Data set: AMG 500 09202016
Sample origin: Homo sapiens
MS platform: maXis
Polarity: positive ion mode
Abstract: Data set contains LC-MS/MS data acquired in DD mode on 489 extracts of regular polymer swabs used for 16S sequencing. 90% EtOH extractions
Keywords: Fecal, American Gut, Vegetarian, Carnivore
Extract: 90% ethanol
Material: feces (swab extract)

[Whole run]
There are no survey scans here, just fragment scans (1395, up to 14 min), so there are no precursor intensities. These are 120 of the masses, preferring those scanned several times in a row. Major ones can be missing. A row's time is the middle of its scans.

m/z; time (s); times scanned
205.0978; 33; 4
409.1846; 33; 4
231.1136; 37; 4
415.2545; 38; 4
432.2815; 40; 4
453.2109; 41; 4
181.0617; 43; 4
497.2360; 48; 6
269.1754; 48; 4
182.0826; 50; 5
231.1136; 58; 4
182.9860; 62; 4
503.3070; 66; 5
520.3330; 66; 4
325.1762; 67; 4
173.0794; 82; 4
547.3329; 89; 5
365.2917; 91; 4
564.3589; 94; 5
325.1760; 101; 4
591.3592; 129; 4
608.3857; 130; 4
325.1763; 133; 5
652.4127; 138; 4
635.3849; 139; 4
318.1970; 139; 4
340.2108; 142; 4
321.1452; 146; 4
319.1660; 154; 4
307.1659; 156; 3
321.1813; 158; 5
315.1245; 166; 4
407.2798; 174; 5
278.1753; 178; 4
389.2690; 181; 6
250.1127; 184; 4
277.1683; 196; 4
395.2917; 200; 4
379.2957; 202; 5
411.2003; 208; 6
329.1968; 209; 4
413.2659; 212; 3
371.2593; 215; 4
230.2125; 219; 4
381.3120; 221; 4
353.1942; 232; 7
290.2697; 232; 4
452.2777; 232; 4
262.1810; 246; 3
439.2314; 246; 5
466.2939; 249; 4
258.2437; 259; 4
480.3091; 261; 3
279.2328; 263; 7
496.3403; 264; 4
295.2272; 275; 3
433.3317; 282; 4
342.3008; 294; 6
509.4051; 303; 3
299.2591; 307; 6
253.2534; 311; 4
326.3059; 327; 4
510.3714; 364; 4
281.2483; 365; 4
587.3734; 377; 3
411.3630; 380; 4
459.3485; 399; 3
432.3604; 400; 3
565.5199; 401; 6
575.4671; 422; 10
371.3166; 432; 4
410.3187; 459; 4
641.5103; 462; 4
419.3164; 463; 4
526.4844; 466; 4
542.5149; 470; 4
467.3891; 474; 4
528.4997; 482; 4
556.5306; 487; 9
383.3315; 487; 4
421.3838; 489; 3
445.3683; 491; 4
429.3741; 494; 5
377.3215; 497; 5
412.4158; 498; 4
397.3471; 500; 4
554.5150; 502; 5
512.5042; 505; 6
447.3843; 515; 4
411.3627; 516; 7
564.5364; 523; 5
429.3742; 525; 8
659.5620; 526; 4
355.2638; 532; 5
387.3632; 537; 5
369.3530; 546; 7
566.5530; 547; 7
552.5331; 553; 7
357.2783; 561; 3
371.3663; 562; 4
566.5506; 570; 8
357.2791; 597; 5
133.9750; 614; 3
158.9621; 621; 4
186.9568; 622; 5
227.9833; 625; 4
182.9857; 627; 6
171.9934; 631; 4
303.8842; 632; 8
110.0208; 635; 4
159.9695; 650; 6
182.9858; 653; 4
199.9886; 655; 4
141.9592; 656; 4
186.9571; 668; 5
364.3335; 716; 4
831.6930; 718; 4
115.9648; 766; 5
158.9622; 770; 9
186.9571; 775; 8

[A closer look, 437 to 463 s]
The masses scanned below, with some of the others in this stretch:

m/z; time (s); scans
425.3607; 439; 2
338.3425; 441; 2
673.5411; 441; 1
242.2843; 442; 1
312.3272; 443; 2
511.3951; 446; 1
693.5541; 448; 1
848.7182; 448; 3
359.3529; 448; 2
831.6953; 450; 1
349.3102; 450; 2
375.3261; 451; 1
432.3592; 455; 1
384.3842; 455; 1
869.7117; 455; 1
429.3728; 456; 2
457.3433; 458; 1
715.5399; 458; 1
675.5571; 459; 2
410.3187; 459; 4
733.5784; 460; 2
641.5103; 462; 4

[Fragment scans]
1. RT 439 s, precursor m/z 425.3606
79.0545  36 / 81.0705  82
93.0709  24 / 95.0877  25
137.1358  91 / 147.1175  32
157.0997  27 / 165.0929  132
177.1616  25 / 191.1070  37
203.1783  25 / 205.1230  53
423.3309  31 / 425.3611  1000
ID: Low-mass fragments fit 147.1175 C11H15+, 81.0705 C6H9+, 79.0545 C6H7+. Formula: undetermined. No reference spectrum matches.

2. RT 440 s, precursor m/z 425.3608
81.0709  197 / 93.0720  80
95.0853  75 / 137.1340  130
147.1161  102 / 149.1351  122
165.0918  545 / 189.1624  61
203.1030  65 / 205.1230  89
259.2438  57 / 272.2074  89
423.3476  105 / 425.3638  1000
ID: Low-mass fragments fit 165.0918 C10H13O2+, 95.0853 C7H11+. Formula: undetermined. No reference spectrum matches.

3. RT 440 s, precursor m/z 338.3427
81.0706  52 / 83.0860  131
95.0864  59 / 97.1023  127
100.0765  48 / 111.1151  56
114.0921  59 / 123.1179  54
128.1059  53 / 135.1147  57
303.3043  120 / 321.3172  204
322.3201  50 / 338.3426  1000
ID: A weak lead: FA 22:1 amide, C22H43NO, [M+H]+.
Assigned peaks:
- m/z 81.0706 C6H9+
- m/z 83.0860 C6H11+
- m/z 95.0864 C7H11+
- m/z 97.1023 C7H13+
- m/z 100.0765 C5H10NO+
- m/z 114.0921 C6H12NO+
- m/z 123.1179 C9H15+
- m/z 321.3172 C22H41O+ (NH3 lost)
- m/z 338.3426 C22H44NO+ (precursor)

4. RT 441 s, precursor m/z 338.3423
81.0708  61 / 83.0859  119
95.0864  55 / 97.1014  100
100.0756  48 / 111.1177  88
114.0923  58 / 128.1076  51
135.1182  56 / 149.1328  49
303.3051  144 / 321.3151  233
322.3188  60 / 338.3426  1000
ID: A weak lead: FA 22:1 amide, C22H43NO, [M+H]+.
Assigned peaks:
- m/z 81.0708 C6H9+
- m/z 83.0859 C6H11+
- m/z 95.0864 C7H11+
- m/z 97.1014 C7H13+
- m/z 100.0756 C5H10NO+
- m/z 111.1177 C8H15+
- m/z 114.0923 C6H12NO+
- m/z 128.1076 C7H14NO+
- m/z 135.1182 C10H15+
- m/z 149.1328 C11H17+
- m/z 303.3051 C22H39+ (H2O + NH3 lost)
- m/z 321.3151 C22H41O+ (NH3 lost)
- m/z 338.3426 C22H44NO+ (precursor)

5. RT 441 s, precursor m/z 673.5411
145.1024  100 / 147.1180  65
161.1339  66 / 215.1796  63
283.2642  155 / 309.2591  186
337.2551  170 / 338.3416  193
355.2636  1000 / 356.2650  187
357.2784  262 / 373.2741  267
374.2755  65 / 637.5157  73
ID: Likely formula C42H72O6 ([M+H]+, ion C42H73O6+). Likely class: Steroids and steroid derivatives.
Assigned peaks:
- m/z 145.1024 C11H13+
- m/z 147.1180 C11H15+
- m/z 161.1339 C12H17+
- m/z 215.1796 C16H23+
- m/z 283.2642 C18H35O2+
- m/z 309.2591 C23H33+
- m/z 337.2551 C24H33O+
- m/z 355.2636 C24H35O2+
- m/z 373.2741 C24H37O3+

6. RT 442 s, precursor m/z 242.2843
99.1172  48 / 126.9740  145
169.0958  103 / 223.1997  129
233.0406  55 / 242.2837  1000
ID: Ion formula C16H36N+; adduct and structure open.

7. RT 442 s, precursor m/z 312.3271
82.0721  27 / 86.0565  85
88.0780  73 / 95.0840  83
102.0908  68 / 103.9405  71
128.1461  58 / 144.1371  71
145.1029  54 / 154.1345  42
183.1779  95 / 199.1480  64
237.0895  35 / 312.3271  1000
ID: Ion formula probably C20H42NO+. A better scan would help confirm this.

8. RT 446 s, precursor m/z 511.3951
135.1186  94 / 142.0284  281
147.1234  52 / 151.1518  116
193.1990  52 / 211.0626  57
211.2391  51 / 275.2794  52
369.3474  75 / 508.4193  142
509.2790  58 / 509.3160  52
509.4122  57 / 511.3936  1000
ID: Formula: undetermined. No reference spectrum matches.

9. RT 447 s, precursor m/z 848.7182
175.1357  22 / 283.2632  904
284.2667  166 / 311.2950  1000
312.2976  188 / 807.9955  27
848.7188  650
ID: Tentatively CCCCCCCCCCCCCCCCCC(=O)OCCOCCOCCOCCOCCOCCOCCOC(=O)CCCCCCCCCCCCCCC or a related isomer (C48H94O10, [M+NH4]+). Likely class: Glycerolipids.
Possible structures for C48H94O10 [M+NH4]+ (probability):
- CCCCCCCCCCCCCCCCCC(=O)OCCOCCOCCOCCOCCOCCOCCOC(=O)CCCCCCCCCCCCCCC: 44%
- other: 56%
Assigned peaks:
- m/z 283.2632 C18H35O2+
- m/z 311.2950 C20H39O2+
- m/z 848.7188 C48H98NO10+ (precursor)

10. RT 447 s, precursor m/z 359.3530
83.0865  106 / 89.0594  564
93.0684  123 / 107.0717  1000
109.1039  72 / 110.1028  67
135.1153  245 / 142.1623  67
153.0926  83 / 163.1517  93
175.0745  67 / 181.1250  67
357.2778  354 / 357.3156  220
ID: Ion formula C22H47O3+; adduct and structure open. A better scan would help confirm this.

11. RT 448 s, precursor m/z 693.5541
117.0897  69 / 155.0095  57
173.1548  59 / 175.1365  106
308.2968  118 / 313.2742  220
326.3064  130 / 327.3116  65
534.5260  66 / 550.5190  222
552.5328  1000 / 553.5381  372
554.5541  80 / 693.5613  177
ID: Ion formula C37H78N2O7P+; adduct and structure open.
Assigned peaks:
- m/z 155.0095 C5H3N2O4+
- m/z 173.1548 C10H21O2+
- m/z 308.2968 C20H38NO+
- m/z 313.2742 C19H37O3+
- m/z 326.3064 C20H40NO2+
- m/z 534.5260 C35H68NO2+
- m/z 550.5190 C35H68NO3+
- m/z 554.5541 C35H72NO3+
- m/z 693.5613 C37H78N2O7P+ (precursor)

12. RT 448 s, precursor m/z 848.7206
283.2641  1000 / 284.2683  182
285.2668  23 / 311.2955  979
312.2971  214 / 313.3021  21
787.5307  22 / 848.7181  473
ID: Tentatively CCCCCCCCCCCCCCCCCC(=O)OCCOCCOCCOCCOCCOCCOCCOC(=O)CCCCCCCCCCCCCCC or a related isomer (C48H94O10, [M+NH4]+). Likely class: Glycerolipids.
Possible structures for C48H94O10 [M+NH4]+ (probability):
- CCCCCCCCCCCCCCCCCC(=O)OCCOCCOCCOCCOCCOCCOCCOC(=O)CCCCCCCCCCCCCCC: 44%
- other: 56%
Assigned peaks:
- m/z 283.2641 C18H35O2+
- m/z 311.2955 C20H39O2+
- m/z 848.7181 C48H98NO10+ (precursor)

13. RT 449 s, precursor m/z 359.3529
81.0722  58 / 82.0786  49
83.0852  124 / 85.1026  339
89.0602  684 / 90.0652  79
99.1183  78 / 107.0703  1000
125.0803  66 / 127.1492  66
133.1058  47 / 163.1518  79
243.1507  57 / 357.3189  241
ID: Ion formula probably C22H47O3+. A better scan would help confirm this.
Possible structures for C22H46O3 [M+H]+ (probability):
- 2-(2-octadecoxyethoxy)ethanol, CCCCCCCCCCCCCCCCCCOCCOCCO: 11%
- 2-methoxy-3-octadecoxypropan-1-ol, CCCCCCCCCCCCCCCCCCOCC(CO)OC: 10%
- 2-[2-(16-methylheptadecoxy)ethoxy]ethanol, CC(C)CCCCCCCCCCCCCCCOCCOCCO: 6%
- 1-methoxy-3-octadecoxypropan-2-ol, CCCCCCCCCCCCCCCCCCOCC(O)COC: 6%
- other: 67%
Assigned peaks:
- m/z 83.0852 C6H11+
- m/z 107.0703 C4H11O3+
- m/z 127.1492 C9H19+

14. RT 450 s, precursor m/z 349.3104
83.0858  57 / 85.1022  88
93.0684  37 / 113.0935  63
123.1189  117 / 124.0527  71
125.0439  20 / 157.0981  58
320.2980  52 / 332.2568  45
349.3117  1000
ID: Low-mass fragments fit 83.0858 C6H11+. Formula: undetermined. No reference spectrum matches.

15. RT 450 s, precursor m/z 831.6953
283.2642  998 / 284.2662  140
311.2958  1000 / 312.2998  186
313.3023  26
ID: Ion formula probably C48H95O10+. This ion alone may not settle the call.
Assigned peaks:
- m/z 283.2642 C18H35O2+
- m/z 311.2958 C20H39O2+

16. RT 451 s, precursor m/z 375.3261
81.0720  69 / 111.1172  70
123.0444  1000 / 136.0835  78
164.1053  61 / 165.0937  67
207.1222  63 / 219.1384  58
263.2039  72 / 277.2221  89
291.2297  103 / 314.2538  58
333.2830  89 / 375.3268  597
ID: Ion formula probably C25H43O2+. A better scan would help confirm this.
Possible structures for C25H42O2 [M+H]+ (probability):
- Methyl 5alpha-cholanoate, COC(=O)CCC(C)C1CCC2C3CCC4CCCCC4(C)C3CCC12C: 10%
- CC1C(O)CCC2(C)C1CCC1(C)C3CCC4(CO)CCCC4C3CCC21: 9%
- C=C1CCC2C(C)(C)CCCC2(C)C1CCC(C)=CCCC(C)OC(C)=O: 5%
- other: 76%
Assigned peaks:
- m/z 111.1172 C8H15+
- m/z 123.0444 C7H7O2+
- m/z 219.1384 C14H19O2+
- m/z 375.3268 C25H43O2+ (precursor)

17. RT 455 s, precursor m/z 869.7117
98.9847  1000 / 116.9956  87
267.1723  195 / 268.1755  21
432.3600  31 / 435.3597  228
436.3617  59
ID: Ion formula probably C48H103O8P2+. This ion alone may not settle the call.
Assigned peaks:
- m/z 98.9847 H4O4P+
- m/z 267.1723 C12H28O4P+
- m/z 435.3597 C24H52O4P+

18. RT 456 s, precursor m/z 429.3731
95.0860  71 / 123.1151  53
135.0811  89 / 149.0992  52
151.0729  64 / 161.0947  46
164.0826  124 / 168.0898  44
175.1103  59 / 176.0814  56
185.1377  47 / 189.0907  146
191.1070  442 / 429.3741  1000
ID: Ion formula probably C29H49O2+.
Assigned peaks:
- m/z 95.0860 C7H11+
- m/z 135.0811 C9H11O+
- m/z 189.0907 C12H13O2+
- m/z 191.1070 C12H15O2+
- m/z 429.3741 C29H49O2+ (precursor)

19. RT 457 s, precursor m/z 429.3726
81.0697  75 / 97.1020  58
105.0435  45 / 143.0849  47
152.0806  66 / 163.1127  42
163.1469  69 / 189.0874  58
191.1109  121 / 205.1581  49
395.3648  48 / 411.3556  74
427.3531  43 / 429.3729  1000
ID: Ion formula C29H49O2+; adduct and structure open. A better scan would help confirm this.

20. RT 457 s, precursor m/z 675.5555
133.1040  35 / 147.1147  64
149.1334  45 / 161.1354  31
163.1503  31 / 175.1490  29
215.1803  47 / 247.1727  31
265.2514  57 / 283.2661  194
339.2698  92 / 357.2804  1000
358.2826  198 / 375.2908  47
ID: Ion formula probably C42H75O6+. A better scan would help confirm this.
Assigned peaks:
- m/z 149.1334 C11H17+
- m/z 215.1803 C16H23+
- m/z 339.2698 C24H35O+
- m/z 357.2804 C24H37O2+
- m/z 375.2908 C24H39O3+

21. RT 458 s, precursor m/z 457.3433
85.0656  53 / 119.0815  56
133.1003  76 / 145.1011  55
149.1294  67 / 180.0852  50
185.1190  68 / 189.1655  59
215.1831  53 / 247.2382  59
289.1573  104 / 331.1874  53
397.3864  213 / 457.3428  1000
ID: Ion formula probably C24H51NaO4P+. This ion alone may not settle the call.

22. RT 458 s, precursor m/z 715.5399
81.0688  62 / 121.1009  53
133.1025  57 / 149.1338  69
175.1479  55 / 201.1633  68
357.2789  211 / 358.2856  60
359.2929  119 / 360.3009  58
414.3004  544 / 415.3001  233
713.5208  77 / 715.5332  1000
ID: Formula: undetermined. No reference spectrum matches.

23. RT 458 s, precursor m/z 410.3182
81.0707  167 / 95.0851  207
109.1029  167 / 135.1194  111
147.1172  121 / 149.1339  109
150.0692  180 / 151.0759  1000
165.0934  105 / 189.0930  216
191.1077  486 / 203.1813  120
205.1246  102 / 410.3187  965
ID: Low-mass fragments fit 147.1172 C11H15+, 81.0707 C6H9+. Formula: undetermined. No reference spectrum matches.

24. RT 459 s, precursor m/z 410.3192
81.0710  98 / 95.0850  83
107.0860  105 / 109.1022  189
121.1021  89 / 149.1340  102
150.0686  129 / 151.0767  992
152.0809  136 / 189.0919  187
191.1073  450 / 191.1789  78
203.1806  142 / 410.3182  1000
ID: Low-mass fragments fit 121.1021 C9H13+, 107.0860 C8H11+. Formula: undetermined. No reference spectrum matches.

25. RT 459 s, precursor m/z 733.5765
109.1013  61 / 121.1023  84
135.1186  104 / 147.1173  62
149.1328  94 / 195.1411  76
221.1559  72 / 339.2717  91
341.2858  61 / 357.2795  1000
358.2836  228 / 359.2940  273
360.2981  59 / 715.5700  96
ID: Ion formula probably C48H77O5+.
Possible structures (probability):
- CCC=CCC=CCC=CCC=CCC=CCCCCCCCC(=O)OC1CCC2(C)C(CCC3C2CC(O)C2(C)C(C(C)CCC(=O)O)CCC32)C1 as [M+H]+: 9%
- CC(CCC(=O)O)C1CCC2C3CCC4CC(OC(=O)CCC(C)C5CCC6C7CCC8CC(O)CCC8(C)C7CC(O)C56C)CCC4(C)C3CCC12C as [M+H-H2O]+: 8%
- CC(CCC(=O)OC1CCC2(C)C(C1)CC(O)C1C2CCC2(C)C(C(C)CCC(=O)O)CCC12)C1CCC2C3C(O)CC4CCCCC4(C)C3CCC12C as [M+H-H2O]+: 5%
- CC(CCC(=O)OC1CCC2(C)C(CCC3C2CC(O)C2(C)C(C(C)CCC(=O)O)CCC32)C1)C1CCC2C3CCC4CC(O)CCC4(C)C3CCC12C as [M+H-H2O]+: 5%
- CC(CCC(=O)OC1CCC2(C)C(C1)CC(O)C1C2CCC2(C)C(C(C)CCC(=O)O)CCC12)C1CCC2C3CCC4CC(O)CCC4(C)C3CCC12C as [M+H-H2O]+ (in silico): 4%
- other: 69%
Assigned peaks:
- m/z 109.1013 C8H13+
- m/z 121.1023 C9H13+
- m/z 147.1173 C11H15+
- m/z 149.1328 C11H17+
- m/z 341.2858 C24H37O+
- m/z 357.2795 C24H37O2+
- m/z 715.5700 C48H75O4+ (H2O lost)

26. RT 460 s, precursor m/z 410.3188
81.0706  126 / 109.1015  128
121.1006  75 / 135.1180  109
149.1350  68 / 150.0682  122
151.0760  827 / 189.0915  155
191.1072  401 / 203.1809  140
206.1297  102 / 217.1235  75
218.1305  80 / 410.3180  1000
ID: Low-mass fragments fit 109.1015 C8H13+, 81.0706 C6H9+. Formula: undetermined. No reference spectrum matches.

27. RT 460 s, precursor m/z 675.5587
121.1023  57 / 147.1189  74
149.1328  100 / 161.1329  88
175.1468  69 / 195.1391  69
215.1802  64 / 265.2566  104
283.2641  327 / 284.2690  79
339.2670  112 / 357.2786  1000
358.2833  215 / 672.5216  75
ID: Ion formula probably C42H75O6+. A better scan would help confirm this.
Assigned peaks:
- m/z 121.1023 C9H13+
- m/z 149.1328 C11H17+
- m/z 161.1329 C12H17+
- m/z 195.1391 C12H19O2+
- m/z 215.1802 C16H23+
- m/z 283.2641 C18H35O2+
- m/z 357.2786 C24H37O2+

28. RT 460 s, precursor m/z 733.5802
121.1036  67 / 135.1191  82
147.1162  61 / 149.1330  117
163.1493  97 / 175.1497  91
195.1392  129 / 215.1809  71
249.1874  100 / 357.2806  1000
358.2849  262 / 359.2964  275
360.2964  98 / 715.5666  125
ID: Ion formula probably C48H77O5+.
Possible structures (probability):
- CCC=CCC=CCC=CCC=CCC=CCCCCCCCC(=O)OC1CCC2(C)C(CCC3C2CC(O)C2(C)C(C(C)CCC(=O)O)CCC32)C1 as [M+H]+: 9%
- CC(CCC(=O)O)C1CCC2C3CCC4CC(OC(=O)CCC(C)C5CCC6C7CCC8CC(O)CCC8(C)C7CC(O)C56C)CCC4(C)C3CCC12C as [M+H-H2O]+: 8%
- CC(CCC(=O)OC1CCC2(C)C(C1)CC(O)C1C2CCC2(C)C(C(C)CCC(=O)O)CCC12)C1CCC2C3C(O)CC4CCCCC4(C)C3CCC12C as [M+H-H2O]+: 5%
- CC(CCC(=O)OC1CCC2(C)C(CCC3C2CC(O)C2(C)C(C(C)CCC(=O)O)CCC32)C1)C1CCC2C3CCC4CC(O)CCC4(C)C3CCC12C as [M+H-H2O]+: 5%
- CC(CCC(=O)OC1CCC2(C)C(C1)CC(O)C1C2CCC2(C)C(C(C)CCC(=O)O)CCC12)C1CCC2C3CCC4CC(O)CCC4(C)C3CCC12C as [M+H-H2O]+ (in silico): 4%
- other: 69%
Assigned peaks:
- m/z 149.1330 C11H17+
- m/z 163.1493 C12H19+
- m/z 195.1392 C12H19O2+
- m/z 215.1809 C16H23+
- m/z 357.2806 C24H37O2+
- m/z 359.2964 C24H39O2+
- m/z 715.5666 C48H75O4+ (H2O lost)

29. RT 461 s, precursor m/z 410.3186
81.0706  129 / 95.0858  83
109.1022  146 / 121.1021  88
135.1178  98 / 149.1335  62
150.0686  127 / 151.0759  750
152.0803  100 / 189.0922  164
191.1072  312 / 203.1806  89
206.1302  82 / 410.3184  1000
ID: Formula only (level 4): ion C28H42O2+; adduct uncertain.
Assigned peaks:
- m/z 81.0706 C6H9+
- m/z 95.0858 C7H11+
- m/z 109.1022 C8H13+
- m/z 121.1021 C9H13+
- m/z 135.1178 C10H15+
- m/z 149.1335 C11H17+
- m/z 150.0686 C9H10O2+•
- m/z 151.0759 C9H11O2+
- m/z 189.0922 C12H13O2+
- m/z 191.1072 C12H15O2+
- m/z 203.1806 C15H23+
- m/z 206.1302 C13H18O2+•
- m/z 410.3184 C28H42O2+ (precursor)

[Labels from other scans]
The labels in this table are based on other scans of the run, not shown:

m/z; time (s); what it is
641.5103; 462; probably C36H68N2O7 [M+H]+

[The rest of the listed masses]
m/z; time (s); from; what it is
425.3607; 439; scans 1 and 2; unassigned
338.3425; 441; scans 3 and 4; tentatively FA 22:1 amide, C22H43NO [M+H]+, usually a lab contaminant
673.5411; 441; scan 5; probably C42H72O6 [M+H]+
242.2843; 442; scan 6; probably C16H36N+
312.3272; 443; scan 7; tentatively C20H42NO+
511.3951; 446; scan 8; unassigned
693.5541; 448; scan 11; C37H78N2O7P+
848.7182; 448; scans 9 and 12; tentatively CCCCCCCCCCCCCCCCCC(=O)OCCOCCOCCOCCOCCOCCOCCOC(=O)CCCCCCCCCCCCCCC or an isomer, C48H94O10 [M+NH4]+, usually a lab contaminant
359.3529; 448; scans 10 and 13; probably C22H47O3+
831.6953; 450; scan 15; tentatively C48H95O10+
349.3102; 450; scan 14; unassigned
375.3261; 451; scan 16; tentatively C25H43O2+
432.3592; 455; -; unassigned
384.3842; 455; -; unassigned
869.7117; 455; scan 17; tentatively C48H103O8P2+
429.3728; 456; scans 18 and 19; tentatively C29H49O2+
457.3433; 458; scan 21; tentatively C24H51NaO4P+
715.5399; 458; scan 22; unassigned
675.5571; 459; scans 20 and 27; tentatively C42H75O6+
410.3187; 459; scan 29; C28H42O2+
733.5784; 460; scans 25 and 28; tentatively C48H77O5+